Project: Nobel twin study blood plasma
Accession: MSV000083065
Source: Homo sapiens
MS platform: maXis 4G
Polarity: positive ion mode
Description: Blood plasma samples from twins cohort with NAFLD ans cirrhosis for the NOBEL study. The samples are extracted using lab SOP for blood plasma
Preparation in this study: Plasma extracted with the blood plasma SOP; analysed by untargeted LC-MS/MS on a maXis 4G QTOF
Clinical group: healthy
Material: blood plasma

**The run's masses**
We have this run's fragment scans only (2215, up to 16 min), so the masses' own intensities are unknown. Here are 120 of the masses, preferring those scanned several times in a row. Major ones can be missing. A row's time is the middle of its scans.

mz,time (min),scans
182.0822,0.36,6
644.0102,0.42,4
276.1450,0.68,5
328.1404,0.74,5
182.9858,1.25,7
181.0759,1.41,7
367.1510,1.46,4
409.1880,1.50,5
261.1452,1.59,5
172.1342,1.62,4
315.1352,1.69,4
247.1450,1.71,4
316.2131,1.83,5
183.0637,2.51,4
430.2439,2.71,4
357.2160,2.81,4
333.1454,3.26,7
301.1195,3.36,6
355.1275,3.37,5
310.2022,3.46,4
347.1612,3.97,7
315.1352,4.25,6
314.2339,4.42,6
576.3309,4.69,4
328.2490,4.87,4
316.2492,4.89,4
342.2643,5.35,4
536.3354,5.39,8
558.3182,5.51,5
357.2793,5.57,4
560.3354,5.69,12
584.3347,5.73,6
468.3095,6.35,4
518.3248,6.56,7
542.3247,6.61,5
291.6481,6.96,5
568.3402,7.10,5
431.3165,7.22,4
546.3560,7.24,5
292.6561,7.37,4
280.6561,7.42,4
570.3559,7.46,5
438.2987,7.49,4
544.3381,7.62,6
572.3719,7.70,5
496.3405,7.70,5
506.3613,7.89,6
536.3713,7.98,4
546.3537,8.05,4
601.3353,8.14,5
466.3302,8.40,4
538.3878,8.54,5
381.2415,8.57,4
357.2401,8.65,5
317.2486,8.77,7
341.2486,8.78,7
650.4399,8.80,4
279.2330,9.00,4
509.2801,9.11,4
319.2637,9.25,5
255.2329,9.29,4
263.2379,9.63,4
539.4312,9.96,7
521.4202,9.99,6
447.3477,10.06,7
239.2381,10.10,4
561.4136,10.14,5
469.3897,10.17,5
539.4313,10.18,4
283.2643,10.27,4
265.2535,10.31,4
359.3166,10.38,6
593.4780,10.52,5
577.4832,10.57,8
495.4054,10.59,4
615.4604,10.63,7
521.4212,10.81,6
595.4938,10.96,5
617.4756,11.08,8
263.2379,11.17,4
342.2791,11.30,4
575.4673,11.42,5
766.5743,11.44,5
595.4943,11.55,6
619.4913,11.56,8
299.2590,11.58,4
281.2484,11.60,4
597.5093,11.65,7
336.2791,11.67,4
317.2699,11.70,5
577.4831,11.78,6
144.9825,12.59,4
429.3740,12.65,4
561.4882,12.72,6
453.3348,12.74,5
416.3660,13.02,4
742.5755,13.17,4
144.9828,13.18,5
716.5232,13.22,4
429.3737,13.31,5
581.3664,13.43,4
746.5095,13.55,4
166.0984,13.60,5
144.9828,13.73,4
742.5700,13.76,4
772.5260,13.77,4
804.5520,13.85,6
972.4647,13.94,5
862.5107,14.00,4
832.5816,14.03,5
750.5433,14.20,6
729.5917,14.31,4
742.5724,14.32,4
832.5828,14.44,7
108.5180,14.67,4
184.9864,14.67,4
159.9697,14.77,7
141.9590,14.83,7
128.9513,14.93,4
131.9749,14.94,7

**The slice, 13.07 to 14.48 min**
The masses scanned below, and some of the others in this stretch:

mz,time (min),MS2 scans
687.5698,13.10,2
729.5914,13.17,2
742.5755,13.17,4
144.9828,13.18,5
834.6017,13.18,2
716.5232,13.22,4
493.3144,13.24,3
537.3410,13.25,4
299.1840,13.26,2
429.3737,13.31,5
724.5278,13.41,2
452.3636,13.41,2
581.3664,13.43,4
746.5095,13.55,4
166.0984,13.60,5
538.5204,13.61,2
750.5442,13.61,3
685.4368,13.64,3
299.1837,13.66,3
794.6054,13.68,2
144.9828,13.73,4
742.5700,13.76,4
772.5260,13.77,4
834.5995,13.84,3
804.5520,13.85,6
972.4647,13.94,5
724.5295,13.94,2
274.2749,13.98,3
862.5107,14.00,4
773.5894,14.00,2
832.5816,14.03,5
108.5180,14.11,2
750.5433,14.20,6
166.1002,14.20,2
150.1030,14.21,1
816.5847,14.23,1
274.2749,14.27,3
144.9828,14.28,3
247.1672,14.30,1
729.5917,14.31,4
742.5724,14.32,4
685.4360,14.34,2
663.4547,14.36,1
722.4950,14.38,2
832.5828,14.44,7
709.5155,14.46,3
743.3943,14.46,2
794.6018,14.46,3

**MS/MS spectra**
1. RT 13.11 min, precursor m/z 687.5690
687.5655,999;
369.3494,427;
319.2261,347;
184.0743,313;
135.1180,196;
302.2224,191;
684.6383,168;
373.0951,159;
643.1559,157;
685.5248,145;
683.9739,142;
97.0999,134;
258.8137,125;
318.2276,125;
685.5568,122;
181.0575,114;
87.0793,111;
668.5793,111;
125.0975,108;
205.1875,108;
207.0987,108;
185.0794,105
By mass alone: 135.1180 C10H15+, 125.0975 C8H13O+. No formula scored well. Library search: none.

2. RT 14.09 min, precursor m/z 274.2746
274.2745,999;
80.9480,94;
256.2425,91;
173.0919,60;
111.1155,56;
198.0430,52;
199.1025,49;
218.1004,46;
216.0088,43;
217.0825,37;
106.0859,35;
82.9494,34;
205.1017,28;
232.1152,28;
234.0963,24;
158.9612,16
Ion formula probably C16H36NO2+.

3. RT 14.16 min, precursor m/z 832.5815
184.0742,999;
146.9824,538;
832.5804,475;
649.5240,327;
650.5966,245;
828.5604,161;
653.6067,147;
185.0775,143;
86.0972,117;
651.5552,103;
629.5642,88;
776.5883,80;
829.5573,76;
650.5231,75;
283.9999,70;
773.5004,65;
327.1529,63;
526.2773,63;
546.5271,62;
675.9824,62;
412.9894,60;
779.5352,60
Ion formula probably C46H84NNaO8P+. Estimated probability 0.58.
Fragment ions: 653.6067: C41H81O5+ loss of C5H3NNaO3P; 650.5231: C37H74NNaO4P+ loss of C9H10O4; 649.5240: C43H69O4+; 146.9824: C2H5NaO4P+; 86.0972: C5H12N+

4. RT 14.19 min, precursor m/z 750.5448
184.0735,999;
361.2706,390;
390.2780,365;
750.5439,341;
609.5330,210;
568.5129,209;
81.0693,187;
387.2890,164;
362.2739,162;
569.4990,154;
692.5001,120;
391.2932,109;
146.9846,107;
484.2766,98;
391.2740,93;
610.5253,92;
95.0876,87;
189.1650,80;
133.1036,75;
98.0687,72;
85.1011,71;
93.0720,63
Ion formula probably C43H77NO7P+. Estimated probability 0.83. Class: Glycerophospholipids.
Fragment ions: 750.5439: C43H77NO7P+ (precursor); 692.5001: C40H71NO6P+ loss of C3H6O; 569.4990: C41H63N+•; 568.5129: C38H66NO2+ loss of C5H11O5P; 387.2890: C25H39O3+; 189.1650: C14H21+; 184.0735: C5H15NO4P+; 146.9846: C4H4O4P+; 85.1011: C6H13+; 81.0693: C6H9+

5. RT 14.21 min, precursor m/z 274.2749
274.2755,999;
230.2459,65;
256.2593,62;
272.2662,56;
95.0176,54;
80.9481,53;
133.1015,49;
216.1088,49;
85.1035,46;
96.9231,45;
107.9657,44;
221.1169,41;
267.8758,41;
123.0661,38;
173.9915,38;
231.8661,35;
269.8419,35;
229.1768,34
Ion formula probably C16H36NO2+.

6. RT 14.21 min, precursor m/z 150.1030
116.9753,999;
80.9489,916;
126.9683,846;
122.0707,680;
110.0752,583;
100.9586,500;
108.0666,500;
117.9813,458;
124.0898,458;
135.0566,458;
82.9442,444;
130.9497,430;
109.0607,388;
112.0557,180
Ion formula probably C8H12N3+. This scan alone may not settle the call.

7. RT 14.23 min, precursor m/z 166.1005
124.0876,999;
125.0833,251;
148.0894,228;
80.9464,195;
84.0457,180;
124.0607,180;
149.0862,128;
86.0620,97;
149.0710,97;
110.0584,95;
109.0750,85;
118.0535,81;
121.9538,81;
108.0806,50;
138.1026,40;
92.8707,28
Mass differences fit H2O to 148.0894. By mass alone: 84.0457 C4H6NO+. No formula scored well. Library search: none.

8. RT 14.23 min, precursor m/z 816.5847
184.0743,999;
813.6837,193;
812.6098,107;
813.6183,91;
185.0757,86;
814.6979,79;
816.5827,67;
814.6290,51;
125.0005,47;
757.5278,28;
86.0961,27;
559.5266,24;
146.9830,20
Ion formula probably C46H84NNaO7P+. Estimated probability 0.90. Class: Glycerophospholipids. This ion alone may not settle the call.

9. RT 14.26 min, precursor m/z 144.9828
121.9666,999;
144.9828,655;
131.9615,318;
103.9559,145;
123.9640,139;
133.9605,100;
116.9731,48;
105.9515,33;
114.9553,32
Reads as inorganic or metal-containing ion. Estimated probability 0.80.

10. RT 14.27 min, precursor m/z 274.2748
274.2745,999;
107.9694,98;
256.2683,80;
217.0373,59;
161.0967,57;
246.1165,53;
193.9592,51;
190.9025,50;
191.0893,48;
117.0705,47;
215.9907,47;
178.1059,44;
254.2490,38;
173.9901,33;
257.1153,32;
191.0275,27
Ion formula probably C16H36NO2+. This scan alone may not settle the call.

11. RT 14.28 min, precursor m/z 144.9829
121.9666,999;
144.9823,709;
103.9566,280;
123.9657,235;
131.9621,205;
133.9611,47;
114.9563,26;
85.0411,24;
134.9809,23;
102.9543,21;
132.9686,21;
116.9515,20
Reads as inorganic or metal-containing ion. Estimated probability 0.80.

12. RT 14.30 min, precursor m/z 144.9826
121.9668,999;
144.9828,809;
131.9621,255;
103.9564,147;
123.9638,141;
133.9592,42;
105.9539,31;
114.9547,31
Reads as inorganic or metal-containing ion. Estimated probability 0.80.

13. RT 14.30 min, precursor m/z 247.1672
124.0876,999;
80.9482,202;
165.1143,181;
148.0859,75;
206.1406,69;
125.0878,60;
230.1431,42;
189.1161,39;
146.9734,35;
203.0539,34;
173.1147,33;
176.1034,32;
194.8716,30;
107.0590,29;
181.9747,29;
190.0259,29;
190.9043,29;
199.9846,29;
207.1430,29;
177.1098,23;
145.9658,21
Ion formula probably C12H19N6+. This scan alone may not settle the call. Estimated probability 0.90.
Fragment ions: 206.1406: C10H16N5+ loss of C2H3N; 165.1143: C8H13N4+ loss of C4H6N2; 124.0876: C6H10N3+ loss of C6H9N3

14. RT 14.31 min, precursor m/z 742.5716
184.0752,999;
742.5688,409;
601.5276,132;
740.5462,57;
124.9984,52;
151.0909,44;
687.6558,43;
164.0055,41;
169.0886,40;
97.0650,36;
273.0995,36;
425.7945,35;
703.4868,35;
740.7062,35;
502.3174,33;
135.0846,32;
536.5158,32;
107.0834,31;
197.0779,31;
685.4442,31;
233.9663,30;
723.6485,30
Ion C42H81NO7P+, likely [M+H]+ of C42H80NO7P; structure open. Estimated probability 0.86. Class: Glycerophospholipids. This scan alone may not settle the call.

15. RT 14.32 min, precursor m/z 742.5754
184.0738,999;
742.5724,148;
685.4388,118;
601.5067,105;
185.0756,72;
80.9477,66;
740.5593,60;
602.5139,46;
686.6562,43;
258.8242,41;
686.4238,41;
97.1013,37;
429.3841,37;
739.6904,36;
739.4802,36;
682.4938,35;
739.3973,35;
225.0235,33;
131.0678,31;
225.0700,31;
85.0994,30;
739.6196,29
Ion C42H81NO7P+, likely [M+H]+ of C42H80NO7P; structure open. Estimated probability 0.98. Class: Glycerophospholipids.
Fragment ions: 742.5724: C42H81NO7P+ (precursor); 184.0738: C5H15NO4P+

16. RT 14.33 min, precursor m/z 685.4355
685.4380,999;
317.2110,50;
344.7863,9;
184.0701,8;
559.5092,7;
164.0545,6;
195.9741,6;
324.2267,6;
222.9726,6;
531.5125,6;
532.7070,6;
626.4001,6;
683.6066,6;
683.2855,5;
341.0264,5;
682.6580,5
Composition C42H63NaO4P+; not identified further. This ion alone may not settle the call.

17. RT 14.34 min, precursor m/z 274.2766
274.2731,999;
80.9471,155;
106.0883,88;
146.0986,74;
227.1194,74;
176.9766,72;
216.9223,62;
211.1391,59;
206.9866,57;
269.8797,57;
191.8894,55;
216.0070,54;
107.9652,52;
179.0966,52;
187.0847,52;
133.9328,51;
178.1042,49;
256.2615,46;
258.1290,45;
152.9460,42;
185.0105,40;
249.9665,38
Ion formula probably C16H36NO2+. This scan alone may not settle the call.

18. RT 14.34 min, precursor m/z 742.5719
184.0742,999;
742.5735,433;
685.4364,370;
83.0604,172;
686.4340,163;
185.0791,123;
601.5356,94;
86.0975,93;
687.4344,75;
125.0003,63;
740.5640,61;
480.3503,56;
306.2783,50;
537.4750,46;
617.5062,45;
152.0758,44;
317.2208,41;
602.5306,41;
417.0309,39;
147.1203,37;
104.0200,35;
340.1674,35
Tentatively the lipid PC O-34:3 (C42H80NO7P, [M+H]+). Estimated probability 0.58.
Fragment ions: 742.5735: C42H81NO7P+ (precursor); 617.5062: C39H70O3P+; 602.5306: C35H73NO4P+ loss of C7H8O3; 601.5356: C36H74O4P+ loss of C6H7NO3; 306.2783: C20H36NO+; 184.0742: C5H15NO4P+; 125.0003: C2H6O4P+; 86.0975: C5H12N+

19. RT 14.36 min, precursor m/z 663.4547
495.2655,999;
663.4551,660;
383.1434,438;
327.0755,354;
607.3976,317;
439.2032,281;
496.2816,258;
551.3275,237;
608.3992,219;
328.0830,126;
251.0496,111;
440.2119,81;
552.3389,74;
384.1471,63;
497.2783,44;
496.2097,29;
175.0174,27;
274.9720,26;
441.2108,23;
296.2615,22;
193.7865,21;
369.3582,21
[M+H]+ of C42H63O4P; probably Tris(2,4-di-tert-butylphenyl)phosphate, CC(C)(C)c1ccc(OP(=O)(Oc2ccc(C(C)(C)C)cc2C(C)(C)C)Oc2ccc(C(C)(C)C)cc2C(C)(C)C)c(C(C)(C)C)c1 or a near isomer. Estimated probability 0.74. Class: Organic phosphoric acids and derivatives.
Fragment ions: 663.4551: C42H64O4P+ (precursor); 608.3992: C38H57O4P+•; 551.3275: C34H48O4P+ loss of C8H16; 495.2655: C30H40O4P+ loss of C12H24; 439.2032: C26H32O4P+; 383.1434: C22H24O4P+
Chance of each structure for C42H63O4P [M+H]+: Tris(2,4-di-tert-butylphenyl)phosphate, CC(C)(C)c1ccc(OP(=O)(Oc2ccc(C(C)(C)C)cc2C(C)(C)C)Oc2ccc(C(C)(C)C)cc2C(C)(C)C)c(C(C)(C)C)c1 40%; something else 60%

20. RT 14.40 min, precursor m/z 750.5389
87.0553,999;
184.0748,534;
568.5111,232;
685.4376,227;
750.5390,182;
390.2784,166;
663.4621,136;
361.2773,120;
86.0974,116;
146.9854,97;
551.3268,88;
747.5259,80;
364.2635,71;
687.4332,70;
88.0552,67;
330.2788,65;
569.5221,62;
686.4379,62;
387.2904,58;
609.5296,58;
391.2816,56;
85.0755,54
Ion formula probably C41H78NNaO7P+. This ion alone may not settle the call. Estimated probability 0.66.
Fragment ions: 750.5390: C41H78NNaO7P+ (precursor); 663.4621: C36H67NNaO6P+•; 146.9854: C4H4O4P+; 86.0974: C5H12N+

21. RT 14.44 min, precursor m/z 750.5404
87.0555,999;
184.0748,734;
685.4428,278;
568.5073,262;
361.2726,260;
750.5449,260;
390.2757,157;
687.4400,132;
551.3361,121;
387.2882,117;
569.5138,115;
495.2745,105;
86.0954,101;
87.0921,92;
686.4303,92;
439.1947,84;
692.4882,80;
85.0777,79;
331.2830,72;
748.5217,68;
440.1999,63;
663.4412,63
Ion formula probably C43H77NO7P+. This scan alone may not settle the call.

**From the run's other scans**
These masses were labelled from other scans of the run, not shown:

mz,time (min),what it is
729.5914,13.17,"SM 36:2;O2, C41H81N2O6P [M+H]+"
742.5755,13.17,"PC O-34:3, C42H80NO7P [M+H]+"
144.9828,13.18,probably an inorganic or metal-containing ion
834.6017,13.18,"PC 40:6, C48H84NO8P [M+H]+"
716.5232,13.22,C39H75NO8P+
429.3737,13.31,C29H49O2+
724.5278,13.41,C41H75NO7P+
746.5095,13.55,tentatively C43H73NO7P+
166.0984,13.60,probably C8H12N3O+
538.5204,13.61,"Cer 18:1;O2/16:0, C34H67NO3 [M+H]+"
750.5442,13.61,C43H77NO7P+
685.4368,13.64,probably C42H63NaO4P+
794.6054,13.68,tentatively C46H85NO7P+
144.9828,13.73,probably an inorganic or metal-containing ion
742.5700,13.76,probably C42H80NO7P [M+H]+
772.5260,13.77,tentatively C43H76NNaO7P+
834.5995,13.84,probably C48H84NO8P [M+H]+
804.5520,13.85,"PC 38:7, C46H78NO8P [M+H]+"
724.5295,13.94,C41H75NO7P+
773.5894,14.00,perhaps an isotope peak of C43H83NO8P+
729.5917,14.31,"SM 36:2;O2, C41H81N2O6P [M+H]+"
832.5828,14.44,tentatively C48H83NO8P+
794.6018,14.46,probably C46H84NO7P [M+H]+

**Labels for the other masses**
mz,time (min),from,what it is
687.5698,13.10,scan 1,unknown
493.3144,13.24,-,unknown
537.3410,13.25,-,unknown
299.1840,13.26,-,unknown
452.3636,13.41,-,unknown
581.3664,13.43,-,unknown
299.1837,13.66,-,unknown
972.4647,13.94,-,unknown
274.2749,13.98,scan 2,tentatively C16H36NO2+
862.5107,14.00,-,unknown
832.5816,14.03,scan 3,tentatively C46H84NNaO8P+
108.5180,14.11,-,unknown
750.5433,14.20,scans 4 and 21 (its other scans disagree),tentatively C43H77NO7P+
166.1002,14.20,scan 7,unknown
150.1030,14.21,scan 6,tentatively C8H12N3+
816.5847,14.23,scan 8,tentatively C46H84NNaO7P+
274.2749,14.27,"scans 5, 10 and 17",tentatively C16H36NO2+
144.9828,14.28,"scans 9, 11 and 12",probably an inorganic or metal-containing ion
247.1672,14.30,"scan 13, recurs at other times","tentatively C12H19N6+ (perhaps background, or a peak's tail)"
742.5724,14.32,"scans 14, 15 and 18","tentatively PC O-34:3, C42H80NO7P [M+H]+"
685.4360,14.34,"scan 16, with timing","probably [M+Na]+ of the molecule that gives 663.4547 (likely Tris(2,4-di-tert-butylphenyl)phosphate or an isomer), usually a lab contaminant"
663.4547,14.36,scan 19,"likely Tris(2,4-di-tert-butylphenyl)phosphate or an isomer, C42H63O4P [M+H]+, usually a lab contaminant"
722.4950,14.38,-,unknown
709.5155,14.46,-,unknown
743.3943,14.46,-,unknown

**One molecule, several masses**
- At 14.36 min, 2 masses probably come from one molecule, likely Tris(2,4-di-tert-butylphenyl)phosphate or an isomer (C42H63O4P), usually a lab contaminant: 663.4547 [M+H]+ and 685.4360 [M+Na]+.